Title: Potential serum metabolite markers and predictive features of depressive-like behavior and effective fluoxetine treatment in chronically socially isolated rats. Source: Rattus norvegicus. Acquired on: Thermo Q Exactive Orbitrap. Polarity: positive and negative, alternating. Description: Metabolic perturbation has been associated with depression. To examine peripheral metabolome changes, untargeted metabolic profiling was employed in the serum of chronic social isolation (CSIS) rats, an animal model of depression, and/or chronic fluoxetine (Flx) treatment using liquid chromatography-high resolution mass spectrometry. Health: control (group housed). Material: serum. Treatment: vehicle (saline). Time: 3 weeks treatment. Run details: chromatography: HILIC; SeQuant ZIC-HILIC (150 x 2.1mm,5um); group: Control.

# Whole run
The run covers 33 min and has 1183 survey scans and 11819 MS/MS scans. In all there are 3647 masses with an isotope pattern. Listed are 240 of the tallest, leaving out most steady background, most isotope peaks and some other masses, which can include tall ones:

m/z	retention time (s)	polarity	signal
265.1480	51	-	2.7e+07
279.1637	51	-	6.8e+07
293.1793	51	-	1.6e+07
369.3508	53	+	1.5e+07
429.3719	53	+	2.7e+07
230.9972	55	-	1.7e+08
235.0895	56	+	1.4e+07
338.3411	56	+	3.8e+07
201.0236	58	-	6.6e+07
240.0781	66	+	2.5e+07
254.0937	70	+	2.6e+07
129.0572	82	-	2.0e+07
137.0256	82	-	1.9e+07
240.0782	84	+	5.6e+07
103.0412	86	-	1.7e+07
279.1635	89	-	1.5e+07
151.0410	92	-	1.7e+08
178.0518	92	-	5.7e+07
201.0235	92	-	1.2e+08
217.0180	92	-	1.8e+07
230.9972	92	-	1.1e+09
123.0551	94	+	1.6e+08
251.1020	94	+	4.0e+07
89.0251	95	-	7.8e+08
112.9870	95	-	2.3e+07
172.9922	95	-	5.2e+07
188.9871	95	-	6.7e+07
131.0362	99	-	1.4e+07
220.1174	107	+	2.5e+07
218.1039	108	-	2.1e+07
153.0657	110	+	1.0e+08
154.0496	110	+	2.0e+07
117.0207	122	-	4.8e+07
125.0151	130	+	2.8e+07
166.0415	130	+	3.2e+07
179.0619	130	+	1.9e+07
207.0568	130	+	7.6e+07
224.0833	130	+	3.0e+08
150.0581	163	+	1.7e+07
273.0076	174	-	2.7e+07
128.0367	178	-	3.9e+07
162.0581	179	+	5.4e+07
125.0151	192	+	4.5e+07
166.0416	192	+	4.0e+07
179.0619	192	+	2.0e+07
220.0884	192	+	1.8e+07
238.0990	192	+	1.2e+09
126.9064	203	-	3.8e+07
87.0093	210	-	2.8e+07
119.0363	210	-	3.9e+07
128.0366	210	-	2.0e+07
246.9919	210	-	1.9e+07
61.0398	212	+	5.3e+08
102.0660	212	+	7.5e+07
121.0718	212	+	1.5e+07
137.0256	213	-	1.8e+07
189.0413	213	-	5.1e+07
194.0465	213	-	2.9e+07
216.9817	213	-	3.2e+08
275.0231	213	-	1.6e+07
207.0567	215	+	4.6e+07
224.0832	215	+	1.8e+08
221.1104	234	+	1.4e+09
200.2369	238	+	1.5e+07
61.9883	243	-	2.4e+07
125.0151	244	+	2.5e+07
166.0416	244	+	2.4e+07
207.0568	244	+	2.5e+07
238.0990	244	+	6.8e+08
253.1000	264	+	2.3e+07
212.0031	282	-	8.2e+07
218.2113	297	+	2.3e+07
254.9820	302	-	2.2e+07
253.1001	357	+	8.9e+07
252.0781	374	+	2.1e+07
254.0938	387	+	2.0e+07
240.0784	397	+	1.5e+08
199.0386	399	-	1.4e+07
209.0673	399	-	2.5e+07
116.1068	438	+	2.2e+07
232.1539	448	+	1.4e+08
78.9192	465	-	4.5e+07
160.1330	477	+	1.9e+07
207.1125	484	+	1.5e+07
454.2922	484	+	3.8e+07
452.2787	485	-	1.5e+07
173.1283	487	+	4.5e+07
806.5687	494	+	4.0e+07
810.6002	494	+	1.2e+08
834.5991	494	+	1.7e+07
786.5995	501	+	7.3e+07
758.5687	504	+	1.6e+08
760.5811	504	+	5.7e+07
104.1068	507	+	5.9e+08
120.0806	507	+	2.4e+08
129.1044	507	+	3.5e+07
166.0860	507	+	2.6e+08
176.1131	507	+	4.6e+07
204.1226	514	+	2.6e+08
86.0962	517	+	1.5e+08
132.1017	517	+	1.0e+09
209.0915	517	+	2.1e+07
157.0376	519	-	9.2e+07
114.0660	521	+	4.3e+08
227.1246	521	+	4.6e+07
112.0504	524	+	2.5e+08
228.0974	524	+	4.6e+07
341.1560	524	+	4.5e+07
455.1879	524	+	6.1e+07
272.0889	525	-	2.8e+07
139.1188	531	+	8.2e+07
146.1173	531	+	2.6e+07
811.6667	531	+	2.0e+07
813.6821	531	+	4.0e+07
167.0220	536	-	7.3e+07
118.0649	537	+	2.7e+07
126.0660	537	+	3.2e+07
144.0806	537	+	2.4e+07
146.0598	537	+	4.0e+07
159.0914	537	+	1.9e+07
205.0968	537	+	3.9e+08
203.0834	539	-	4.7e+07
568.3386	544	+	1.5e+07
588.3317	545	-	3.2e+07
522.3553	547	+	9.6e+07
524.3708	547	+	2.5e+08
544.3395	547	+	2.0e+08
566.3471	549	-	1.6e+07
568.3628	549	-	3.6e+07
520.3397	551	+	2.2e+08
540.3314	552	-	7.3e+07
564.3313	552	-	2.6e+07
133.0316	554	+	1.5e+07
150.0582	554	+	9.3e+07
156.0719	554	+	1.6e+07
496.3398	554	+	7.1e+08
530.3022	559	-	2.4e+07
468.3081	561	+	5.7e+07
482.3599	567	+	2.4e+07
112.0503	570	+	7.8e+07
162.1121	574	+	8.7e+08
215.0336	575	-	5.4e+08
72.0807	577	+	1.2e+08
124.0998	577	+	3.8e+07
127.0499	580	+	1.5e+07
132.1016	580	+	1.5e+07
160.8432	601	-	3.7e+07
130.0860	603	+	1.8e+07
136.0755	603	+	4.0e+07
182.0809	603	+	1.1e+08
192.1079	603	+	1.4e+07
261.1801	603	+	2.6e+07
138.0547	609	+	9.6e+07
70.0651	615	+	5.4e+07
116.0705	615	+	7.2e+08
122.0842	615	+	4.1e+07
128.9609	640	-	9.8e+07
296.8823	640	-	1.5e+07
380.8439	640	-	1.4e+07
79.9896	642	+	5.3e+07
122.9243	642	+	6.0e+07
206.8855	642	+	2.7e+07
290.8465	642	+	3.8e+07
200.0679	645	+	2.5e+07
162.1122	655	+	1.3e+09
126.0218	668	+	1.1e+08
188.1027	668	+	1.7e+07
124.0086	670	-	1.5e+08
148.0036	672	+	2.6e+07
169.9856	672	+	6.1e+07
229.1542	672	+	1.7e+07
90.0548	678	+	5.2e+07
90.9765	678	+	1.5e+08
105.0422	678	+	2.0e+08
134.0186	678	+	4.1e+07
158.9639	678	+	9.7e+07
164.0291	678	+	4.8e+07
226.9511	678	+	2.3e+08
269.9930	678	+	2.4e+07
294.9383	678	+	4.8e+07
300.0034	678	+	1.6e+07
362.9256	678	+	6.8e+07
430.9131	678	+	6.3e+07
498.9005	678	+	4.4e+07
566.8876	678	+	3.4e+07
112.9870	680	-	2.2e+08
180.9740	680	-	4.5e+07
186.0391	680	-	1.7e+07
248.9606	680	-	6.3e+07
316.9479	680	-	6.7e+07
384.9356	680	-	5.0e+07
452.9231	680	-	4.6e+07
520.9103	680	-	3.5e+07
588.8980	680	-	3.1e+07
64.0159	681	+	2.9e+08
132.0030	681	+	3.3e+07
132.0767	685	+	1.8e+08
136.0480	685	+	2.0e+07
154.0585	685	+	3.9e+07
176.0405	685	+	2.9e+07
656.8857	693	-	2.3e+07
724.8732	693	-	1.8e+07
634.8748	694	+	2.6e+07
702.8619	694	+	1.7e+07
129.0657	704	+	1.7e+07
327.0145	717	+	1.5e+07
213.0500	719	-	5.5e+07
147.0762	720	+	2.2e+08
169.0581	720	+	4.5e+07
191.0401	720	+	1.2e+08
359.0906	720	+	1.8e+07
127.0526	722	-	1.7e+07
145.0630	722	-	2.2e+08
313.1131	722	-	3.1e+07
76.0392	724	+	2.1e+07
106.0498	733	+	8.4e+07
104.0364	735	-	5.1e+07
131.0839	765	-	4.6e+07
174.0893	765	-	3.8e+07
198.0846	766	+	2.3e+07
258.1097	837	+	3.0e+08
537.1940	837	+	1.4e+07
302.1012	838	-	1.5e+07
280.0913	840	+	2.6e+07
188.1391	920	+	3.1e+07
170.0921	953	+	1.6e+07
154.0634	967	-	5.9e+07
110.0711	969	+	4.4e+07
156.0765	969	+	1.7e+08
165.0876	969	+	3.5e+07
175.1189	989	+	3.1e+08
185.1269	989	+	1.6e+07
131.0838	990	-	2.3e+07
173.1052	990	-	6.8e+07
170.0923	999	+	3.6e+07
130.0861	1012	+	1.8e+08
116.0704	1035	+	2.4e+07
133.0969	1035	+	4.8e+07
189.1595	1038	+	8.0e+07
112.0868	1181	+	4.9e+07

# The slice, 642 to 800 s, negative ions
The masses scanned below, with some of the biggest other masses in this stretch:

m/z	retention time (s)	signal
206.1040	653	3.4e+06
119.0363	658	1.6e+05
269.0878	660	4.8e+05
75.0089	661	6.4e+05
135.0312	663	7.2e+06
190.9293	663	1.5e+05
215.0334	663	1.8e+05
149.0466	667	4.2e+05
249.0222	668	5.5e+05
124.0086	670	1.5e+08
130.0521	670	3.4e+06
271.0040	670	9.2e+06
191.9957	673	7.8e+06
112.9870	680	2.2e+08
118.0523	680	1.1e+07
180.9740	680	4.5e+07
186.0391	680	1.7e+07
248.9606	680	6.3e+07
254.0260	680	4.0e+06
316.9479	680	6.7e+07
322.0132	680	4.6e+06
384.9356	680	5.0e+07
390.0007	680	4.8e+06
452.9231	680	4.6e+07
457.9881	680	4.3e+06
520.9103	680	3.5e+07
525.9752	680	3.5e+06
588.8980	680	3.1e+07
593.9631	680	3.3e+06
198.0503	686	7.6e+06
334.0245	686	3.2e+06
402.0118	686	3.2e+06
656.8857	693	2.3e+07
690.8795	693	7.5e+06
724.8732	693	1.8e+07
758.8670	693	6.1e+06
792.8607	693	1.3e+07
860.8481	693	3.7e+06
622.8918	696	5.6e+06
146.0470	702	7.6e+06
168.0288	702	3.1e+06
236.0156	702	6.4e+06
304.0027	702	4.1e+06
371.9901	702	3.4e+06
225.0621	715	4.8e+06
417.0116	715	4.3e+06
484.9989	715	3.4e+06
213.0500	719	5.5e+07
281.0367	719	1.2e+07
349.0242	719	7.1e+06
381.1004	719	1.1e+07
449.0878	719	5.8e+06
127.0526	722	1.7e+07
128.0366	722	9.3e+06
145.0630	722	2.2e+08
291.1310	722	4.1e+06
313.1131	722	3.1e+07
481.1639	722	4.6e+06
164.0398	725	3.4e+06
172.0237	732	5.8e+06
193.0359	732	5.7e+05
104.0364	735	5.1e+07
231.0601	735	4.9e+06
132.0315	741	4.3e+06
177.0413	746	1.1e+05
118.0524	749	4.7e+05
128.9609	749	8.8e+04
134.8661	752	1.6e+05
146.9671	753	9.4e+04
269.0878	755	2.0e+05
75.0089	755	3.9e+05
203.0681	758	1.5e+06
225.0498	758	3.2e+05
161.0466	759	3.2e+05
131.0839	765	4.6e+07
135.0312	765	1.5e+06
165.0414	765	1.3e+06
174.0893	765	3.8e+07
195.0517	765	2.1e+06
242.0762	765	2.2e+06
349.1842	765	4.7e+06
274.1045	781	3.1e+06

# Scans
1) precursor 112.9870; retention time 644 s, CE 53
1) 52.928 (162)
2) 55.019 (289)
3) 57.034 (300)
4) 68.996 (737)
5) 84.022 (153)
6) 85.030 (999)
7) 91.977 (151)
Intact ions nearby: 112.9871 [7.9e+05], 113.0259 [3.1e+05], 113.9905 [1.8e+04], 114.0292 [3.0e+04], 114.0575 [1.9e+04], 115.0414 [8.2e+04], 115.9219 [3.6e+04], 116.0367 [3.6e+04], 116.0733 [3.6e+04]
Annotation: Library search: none. No formula scored well.

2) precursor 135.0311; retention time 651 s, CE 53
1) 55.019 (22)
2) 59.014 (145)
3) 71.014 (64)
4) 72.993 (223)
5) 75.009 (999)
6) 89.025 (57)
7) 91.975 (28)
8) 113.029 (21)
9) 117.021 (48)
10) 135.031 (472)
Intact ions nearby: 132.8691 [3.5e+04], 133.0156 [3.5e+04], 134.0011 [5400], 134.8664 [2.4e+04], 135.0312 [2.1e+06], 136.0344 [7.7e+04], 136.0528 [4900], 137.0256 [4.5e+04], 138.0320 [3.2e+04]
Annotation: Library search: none. No formula scored well.

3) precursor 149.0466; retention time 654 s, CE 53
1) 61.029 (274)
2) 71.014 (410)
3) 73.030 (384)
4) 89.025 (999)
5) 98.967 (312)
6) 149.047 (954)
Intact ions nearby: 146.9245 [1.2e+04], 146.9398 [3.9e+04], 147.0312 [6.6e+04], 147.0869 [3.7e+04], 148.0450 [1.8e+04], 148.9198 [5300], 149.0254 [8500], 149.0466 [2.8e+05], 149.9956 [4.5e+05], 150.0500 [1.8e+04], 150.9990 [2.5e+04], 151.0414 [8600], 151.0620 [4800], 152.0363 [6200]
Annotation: Tentative composition C6H5N4O-.

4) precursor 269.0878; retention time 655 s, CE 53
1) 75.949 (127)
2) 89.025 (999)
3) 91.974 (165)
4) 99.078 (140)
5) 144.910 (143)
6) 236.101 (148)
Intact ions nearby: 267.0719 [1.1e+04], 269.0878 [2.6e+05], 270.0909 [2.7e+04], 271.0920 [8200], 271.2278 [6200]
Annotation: Tentative composition C9H17O9-.
Peak assignments: 89.025: C3H5O3-

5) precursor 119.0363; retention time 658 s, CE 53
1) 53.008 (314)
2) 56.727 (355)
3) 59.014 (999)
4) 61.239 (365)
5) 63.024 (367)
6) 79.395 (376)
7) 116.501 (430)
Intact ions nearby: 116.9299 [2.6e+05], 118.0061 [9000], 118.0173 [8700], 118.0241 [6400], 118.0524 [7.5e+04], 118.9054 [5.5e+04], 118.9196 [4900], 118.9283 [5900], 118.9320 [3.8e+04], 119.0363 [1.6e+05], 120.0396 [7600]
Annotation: Tentative composition C5H3N4-. Some main peaks are unassigned, so the spectrum may be mixed.

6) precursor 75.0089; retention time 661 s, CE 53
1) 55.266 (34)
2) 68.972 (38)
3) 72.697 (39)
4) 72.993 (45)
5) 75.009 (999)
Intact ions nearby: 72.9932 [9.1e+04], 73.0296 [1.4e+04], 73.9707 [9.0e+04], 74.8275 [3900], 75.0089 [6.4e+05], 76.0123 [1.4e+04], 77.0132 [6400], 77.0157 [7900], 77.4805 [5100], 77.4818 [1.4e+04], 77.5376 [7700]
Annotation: Composition C2H3O3-; not identified further.

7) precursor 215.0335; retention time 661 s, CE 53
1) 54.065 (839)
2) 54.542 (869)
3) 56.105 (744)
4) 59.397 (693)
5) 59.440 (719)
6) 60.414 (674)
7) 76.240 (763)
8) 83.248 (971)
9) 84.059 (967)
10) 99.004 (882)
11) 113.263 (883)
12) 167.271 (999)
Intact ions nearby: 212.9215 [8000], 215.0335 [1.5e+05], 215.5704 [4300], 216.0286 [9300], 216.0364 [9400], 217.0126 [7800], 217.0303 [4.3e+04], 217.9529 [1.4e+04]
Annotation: Tentative composition C7H8ClN4O2-. This ion alone may not settle the call. Some main peaks are unassigned, so the spectrum may be mixed.

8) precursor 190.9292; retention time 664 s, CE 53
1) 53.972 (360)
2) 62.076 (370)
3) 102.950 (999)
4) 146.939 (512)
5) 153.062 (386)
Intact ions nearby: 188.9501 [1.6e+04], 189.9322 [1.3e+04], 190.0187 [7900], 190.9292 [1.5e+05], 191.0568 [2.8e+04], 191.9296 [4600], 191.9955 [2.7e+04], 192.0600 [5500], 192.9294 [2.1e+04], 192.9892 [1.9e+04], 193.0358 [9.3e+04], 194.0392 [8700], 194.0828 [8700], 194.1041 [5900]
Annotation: Likely inorganic or metal-containing ion.

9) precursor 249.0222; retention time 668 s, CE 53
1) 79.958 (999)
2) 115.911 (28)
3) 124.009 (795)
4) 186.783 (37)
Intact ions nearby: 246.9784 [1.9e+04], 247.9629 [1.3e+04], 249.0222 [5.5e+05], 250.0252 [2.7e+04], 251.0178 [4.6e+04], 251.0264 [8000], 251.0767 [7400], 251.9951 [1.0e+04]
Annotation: Tentative composition C12H9O4S-.

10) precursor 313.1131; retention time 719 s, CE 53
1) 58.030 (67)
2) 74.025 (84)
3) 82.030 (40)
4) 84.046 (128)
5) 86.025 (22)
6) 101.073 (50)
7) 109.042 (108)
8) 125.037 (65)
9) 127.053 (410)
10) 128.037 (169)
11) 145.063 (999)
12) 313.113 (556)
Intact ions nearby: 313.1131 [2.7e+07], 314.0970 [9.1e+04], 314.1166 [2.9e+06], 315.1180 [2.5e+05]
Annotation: Composition C10H18N4NaO6-; not identified further. This ion alone may not settle the call.
Peak assignments: 58.030: C2H4NO-; 74.025: C2H4NO2-; 84.046: C4H6NO-; 101.073: C4H9N2O-; 109.042: C5H5N2O-; 128.037: C5H6NO3-; 313.113: C10H18N4NaO6- (precursor)

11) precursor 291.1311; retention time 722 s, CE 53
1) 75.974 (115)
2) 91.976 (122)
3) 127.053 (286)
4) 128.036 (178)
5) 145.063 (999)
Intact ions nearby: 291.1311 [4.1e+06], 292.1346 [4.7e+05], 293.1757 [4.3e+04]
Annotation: Composition C10H19N4O6-; not identified further. Likely class: Carboxylic acids and derivatives.
Peak assignments: 127.053: C5H7N2O2-; 128.036: C5H6NO3-; 145.063: C5H9N2O3-

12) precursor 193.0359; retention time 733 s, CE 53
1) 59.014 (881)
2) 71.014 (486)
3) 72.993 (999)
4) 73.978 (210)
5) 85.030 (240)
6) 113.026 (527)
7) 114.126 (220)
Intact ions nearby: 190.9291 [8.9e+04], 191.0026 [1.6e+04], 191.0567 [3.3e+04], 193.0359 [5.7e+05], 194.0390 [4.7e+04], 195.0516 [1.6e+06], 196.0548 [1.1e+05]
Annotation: Composition C6H9O7-; not identified further. Likely class: Organooxygen compounds.
Peak assignments: 59.014: C2H3O2-; 71.014: C3H3O2-; 72.993: C2HO3-; 85.030: C4H5O2-

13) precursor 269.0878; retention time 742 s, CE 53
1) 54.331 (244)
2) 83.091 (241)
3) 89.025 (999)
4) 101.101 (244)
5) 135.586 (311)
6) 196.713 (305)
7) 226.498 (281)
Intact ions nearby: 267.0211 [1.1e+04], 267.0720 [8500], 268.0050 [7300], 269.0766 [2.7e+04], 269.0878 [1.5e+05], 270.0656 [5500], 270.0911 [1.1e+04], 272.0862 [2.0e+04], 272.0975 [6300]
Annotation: Tentative composition C9H17O9-. A better scan would help confirm this. Some main peaks are unassigned, so the spectrum may be mixed.

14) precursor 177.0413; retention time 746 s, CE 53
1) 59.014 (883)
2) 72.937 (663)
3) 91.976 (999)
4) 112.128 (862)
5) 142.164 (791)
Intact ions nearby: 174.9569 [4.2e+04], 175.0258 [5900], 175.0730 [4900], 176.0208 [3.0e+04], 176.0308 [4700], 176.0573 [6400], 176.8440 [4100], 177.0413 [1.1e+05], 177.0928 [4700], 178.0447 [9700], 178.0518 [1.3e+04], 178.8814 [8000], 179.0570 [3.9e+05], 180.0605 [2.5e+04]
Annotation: Tentative composition C7H5N4O2-. Some main peaks are unassigned, so the spectrum may be mixed.

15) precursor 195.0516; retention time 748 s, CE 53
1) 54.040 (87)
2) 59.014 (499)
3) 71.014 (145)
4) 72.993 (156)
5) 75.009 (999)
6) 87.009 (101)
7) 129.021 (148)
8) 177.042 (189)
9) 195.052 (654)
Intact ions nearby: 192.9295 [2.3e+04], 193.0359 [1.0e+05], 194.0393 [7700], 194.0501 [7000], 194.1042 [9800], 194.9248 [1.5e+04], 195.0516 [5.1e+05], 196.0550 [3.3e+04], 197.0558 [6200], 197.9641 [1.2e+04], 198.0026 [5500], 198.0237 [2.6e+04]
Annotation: Composition C6H11O7-; not identified further.
Peak assignments: 59.014: C2H3O2-; 71.014: C3H3O2-; 72.993: C2HO3-; 75.009: C2H3O3-; 87.009: C3H3O3-; 129.021: C5H5O4-; 177.042: C6H9O6- (H2O lost); 195.052: C6H11O7- (precursor)

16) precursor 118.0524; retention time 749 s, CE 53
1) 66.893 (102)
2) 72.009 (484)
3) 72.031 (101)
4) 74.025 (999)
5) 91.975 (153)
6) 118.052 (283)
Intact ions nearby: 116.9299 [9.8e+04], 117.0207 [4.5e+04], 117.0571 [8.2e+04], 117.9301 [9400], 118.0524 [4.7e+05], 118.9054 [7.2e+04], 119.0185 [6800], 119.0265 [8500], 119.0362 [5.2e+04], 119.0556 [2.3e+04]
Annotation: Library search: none. No formula scored well.

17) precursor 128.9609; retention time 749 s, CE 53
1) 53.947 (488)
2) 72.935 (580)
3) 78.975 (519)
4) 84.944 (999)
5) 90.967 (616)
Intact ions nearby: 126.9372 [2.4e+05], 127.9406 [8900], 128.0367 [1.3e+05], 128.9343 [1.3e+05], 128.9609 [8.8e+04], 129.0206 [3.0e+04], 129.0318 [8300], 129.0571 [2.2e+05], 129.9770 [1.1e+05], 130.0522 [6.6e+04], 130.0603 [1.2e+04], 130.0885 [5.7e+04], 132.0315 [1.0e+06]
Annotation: Likely inorganic or metal-containing ion. The spectrum may be mixed.

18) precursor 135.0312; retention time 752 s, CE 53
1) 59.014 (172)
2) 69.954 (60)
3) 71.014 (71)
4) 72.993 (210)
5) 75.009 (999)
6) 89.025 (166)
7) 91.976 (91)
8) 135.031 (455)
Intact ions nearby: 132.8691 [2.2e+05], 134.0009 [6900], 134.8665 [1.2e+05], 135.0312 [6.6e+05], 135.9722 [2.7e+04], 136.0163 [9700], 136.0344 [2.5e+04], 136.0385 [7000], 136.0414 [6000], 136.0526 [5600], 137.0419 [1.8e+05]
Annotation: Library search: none. No formula scored well. Precursor loses CH2O2 to 89.025.

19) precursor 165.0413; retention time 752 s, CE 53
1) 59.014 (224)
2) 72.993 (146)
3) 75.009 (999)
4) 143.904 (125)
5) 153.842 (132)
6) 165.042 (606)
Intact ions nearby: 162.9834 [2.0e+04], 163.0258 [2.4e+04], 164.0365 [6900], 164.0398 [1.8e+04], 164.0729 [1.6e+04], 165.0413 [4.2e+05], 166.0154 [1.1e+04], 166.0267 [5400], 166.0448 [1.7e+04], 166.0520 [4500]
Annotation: Composition C5H9O6-; not identified further.
Peak assignments: 59.014: C2H3O2-; 72.993: C2HO3- (C3H8O3 lost); 75.009: C2H3O3- (C3H6O3 lost); 165.042: C5H9O6- (precursor)

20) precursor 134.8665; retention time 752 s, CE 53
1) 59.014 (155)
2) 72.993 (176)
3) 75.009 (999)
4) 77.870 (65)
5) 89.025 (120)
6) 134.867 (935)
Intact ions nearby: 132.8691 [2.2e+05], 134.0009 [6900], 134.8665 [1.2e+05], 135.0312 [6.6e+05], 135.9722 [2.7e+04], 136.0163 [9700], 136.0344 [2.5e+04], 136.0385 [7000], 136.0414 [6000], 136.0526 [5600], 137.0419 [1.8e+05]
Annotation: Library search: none. No formula scored well. The spectrum may be mixed.

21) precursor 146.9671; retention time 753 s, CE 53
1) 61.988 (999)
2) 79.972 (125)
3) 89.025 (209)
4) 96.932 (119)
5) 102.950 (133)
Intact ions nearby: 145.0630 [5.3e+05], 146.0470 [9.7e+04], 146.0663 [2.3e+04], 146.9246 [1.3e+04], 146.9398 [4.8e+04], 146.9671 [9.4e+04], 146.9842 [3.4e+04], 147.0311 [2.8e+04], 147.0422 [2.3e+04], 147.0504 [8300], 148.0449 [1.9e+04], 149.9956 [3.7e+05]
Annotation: Likely inorganic or metal-containing ion. A better scan would help confirm this. The spectrum may be mixed.

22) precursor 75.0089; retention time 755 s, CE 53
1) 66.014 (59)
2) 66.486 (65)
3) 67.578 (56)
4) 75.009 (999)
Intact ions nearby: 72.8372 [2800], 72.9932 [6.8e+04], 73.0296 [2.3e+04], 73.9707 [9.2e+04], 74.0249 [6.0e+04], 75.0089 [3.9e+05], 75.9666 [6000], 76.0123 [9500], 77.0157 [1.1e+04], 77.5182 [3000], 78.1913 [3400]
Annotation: Tentative composition C2H3O3-. May be an in-source fragment.

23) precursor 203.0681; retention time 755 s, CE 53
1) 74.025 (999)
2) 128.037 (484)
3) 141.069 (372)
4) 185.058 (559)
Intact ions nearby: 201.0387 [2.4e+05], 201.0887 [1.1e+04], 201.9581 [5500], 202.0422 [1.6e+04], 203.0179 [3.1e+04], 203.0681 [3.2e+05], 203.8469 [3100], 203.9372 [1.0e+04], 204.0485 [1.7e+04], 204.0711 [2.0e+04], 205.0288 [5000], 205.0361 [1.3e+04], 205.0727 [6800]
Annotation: Composition C7H11N2O5-; not identified further. Likely class: Carboxylic acids and derivatives.
Peak assignments: 74.025: C2H4NO2-; 128.037: C5H6NO3- (C2H5NO2 lost); 185.058: C7H9N2O4- (H2O lost)

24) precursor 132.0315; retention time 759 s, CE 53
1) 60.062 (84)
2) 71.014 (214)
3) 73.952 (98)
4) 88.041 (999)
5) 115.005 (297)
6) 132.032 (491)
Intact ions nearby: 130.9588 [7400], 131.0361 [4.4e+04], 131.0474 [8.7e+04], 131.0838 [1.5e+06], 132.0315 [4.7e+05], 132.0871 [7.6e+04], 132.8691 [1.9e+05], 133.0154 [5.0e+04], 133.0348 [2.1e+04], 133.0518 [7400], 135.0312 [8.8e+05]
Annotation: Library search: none. No formula scored well. Precursor loses NH3 to 115.005, CO2 to 88.041.

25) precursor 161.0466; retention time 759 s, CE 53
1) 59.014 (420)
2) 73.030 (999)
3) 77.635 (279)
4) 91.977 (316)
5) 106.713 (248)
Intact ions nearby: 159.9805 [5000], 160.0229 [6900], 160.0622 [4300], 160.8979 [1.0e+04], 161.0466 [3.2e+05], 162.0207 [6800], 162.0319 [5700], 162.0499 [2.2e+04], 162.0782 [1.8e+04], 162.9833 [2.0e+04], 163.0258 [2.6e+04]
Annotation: Tentative composition C6H9O5-.
Peak assignments: 59.014: C2H3O2-; 73.030: C3H5O2- (C3H4O3 lost)

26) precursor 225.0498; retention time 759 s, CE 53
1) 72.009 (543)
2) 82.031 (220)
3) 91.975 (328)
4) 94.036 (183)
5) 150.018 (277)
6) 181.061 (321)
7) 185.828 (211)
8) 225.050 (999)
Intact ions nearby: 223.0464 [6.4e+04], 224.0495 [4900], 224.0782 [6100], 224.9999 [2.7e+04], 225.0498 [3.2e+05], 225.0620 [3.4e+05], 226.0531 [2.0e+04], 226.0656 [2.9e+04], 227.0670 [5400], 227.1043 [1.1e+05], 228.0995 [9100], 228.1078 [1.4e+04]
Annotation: Tentative composition C7H10N2NaO5-. This ion alone may not settle the call. The spectrum may be mixed.
Peak assignments: 72.009: C2H2NO2-; 82.031: C4H4NO-; 150.018: C5H5NNaO3- (C2H5NO2 lost); 181.061: C6H10N2NaO3- (CO2 lost); 225.050: C7H10N2NaO5- (precursor)

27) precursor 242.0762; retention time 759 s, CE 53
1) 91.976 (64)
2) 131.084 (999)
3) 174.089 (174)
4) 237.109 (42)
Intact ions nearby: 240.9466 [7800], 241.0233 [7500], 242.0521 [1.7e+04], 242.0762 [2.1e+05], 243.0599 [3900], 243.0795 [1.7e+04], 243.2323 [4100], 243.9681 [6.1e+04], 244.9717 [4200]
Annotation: Tentative composition C7H13N3NaO5-. This ion alone may not settle the call.
Peak assignments: 131.084: C5H11N2O2-; 174.089: C6H12N3O3- (CHNaO2 lost)

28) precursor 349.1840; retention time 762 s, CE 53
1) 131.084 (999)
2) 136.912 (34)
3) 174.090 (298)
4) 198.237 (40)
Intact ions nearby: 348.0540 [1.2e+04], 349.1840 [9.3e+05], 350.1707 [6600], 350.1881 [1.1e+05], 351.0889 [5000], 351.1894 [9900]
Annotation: Composition C12H25N6O6-; not identified further. A better scan would help confirm this.
Peak assignments: 131.084: C5H11N2O2-; 174.090: C6H12N3O3-

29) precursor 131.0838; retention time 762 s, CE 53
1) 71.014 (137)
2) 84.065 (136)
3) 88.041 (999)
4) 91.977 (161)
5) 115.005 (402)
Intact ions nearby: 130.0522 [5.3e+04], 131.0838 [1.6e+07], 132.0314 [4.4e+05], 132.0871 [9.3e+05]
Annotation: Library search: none. No formula scored well.

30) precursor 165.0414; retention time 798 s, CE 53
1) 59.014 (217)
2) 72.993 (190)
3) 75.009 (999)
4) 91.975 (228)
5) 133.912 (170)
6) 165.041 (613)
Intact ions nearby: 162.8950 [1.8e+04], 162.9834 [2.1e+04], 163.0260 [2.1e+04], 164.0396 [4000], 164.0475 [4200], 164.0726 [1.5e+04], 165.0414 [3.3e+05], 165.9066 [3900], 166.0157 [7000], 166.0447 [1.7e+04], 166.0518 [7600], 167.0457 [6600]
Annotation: Composition C5H9O6-; not identified further.
Peak assignments: 59.014: C2H3O2-; 72.993: C2HO3- (C3H8O3 lost); 75.009: C2H3O3- (C3H6O3 lost); 165.041: C5H9O6- (precursor)

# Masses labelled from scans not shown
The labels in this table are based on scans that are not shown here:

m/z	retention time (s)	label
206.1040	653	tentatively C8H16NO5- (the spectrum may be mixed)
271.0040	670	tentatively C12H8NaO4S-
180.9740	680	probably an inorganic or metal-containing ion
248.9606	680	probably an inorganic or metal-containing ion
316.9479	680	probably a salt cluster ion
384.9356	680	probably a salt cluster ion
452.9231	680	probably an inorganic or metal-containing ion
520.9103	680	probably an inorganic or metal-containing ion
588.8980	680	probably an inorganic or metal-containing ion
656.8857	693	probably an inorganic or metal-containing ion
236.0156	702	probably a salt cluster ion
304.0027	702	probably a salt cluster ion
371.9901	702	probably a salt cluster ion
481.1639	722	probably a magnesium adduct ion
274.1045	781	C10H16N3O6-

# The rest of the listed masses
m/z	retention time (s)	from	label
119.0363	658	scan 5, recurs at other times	tentatively C5H3N4- (the spectrum may be mixed) (perhaps background, or a peak's tail)
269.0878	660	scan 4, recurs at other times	tentatively C9H17O9- (perhaps background, or a peak's tail)
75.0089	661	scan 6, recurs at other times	probably C2H3O3- (perhaps background, or a peak's tail)
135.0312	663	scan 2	unlabelled
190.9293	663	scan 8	probably an inorganic or metal-containing ion
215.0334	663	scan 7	tentatively C7H8ClN4O2- (the spectrum may be mixed)
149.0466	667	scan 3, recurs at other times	tentatively C6H5N4O- (perhaps background, or a peak's tail)
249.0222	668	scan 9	tentatively C12H9O4S-
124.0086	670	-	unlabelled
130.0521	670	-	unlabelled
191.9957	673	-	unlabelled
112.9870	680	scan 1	unlabelled
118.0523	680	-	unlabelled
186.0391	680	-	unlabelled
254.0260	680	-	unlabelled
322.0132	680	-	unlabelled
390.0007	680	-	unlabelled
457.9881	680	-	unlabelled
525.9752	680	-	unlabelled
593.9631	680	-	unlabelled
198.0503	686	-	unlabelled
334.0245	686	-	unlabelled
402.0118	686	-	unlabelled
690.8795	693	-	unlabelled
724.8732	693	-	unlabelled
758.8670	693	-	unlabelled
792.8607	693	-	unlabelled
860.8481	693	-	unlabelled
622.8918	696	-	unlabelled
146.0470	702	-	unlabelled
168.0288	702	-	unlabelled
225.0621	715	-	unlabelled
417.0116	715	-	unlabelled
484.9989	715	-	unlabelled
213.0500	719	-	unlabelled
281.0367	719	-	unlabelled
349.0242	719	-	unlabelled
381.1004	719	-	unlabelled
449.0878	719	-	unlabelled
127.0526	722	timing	probably an in-source fragment of the molecule that gives 313.1131 (C10H18N4NaO6-)
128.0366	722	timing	probably an in-source fragment of the molecule that gives 313.1131 (C10H18N4NaO6-)
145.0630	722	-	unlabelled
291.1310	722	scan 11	C10H19N4O6-
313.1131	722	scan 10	probably C10H18N4NaO6-
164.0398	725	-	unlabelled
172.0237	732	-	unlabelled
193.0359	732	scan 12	C6H9O7-
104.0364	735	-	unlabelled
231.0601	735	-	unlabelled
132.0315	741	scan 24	unlabelled
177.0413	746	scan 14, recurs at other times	tentatively C7H5N4O2- (the spectrum may be mixed) (perhaps background, or a peak's tail)
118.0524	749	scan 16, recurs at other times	unlabelled (perhaps background, or a peak's tail)
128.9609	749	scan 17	probably an inorganic or metal-containing ion
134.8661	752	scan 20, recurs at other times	unlabelled (perhaps background, or a peak's tail)
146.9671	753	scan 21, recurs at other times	probably an inorganic or metal-containing ion (perhaps background, or a peak's tail)
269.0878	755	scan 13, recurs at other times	tentatively C9H17O9- (the spectrum may be mixed) (perhaps background, or a peak's tail)
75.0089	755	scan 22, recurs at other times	tentatively C2H3O3- (perhaps background, or a peak's tail)
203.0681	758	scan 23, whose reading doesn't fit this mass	unlabelled
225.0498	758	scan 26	tentatively C7H10N2NaO5- (the spectrum may be mixed)
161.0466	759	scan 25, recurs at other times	tentatively C6H9O5- (perhaps background, or a peak's tail)
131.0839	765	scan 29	unlabelled
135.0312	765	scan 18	unlabelled
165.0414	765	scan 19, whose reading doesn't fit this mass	unlabelled
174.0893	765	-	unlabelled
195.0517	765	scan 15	C6H11O7-
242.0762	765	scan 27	tentatively C7H13N3NaO5-
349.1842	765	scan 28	probably C12H25N6O6-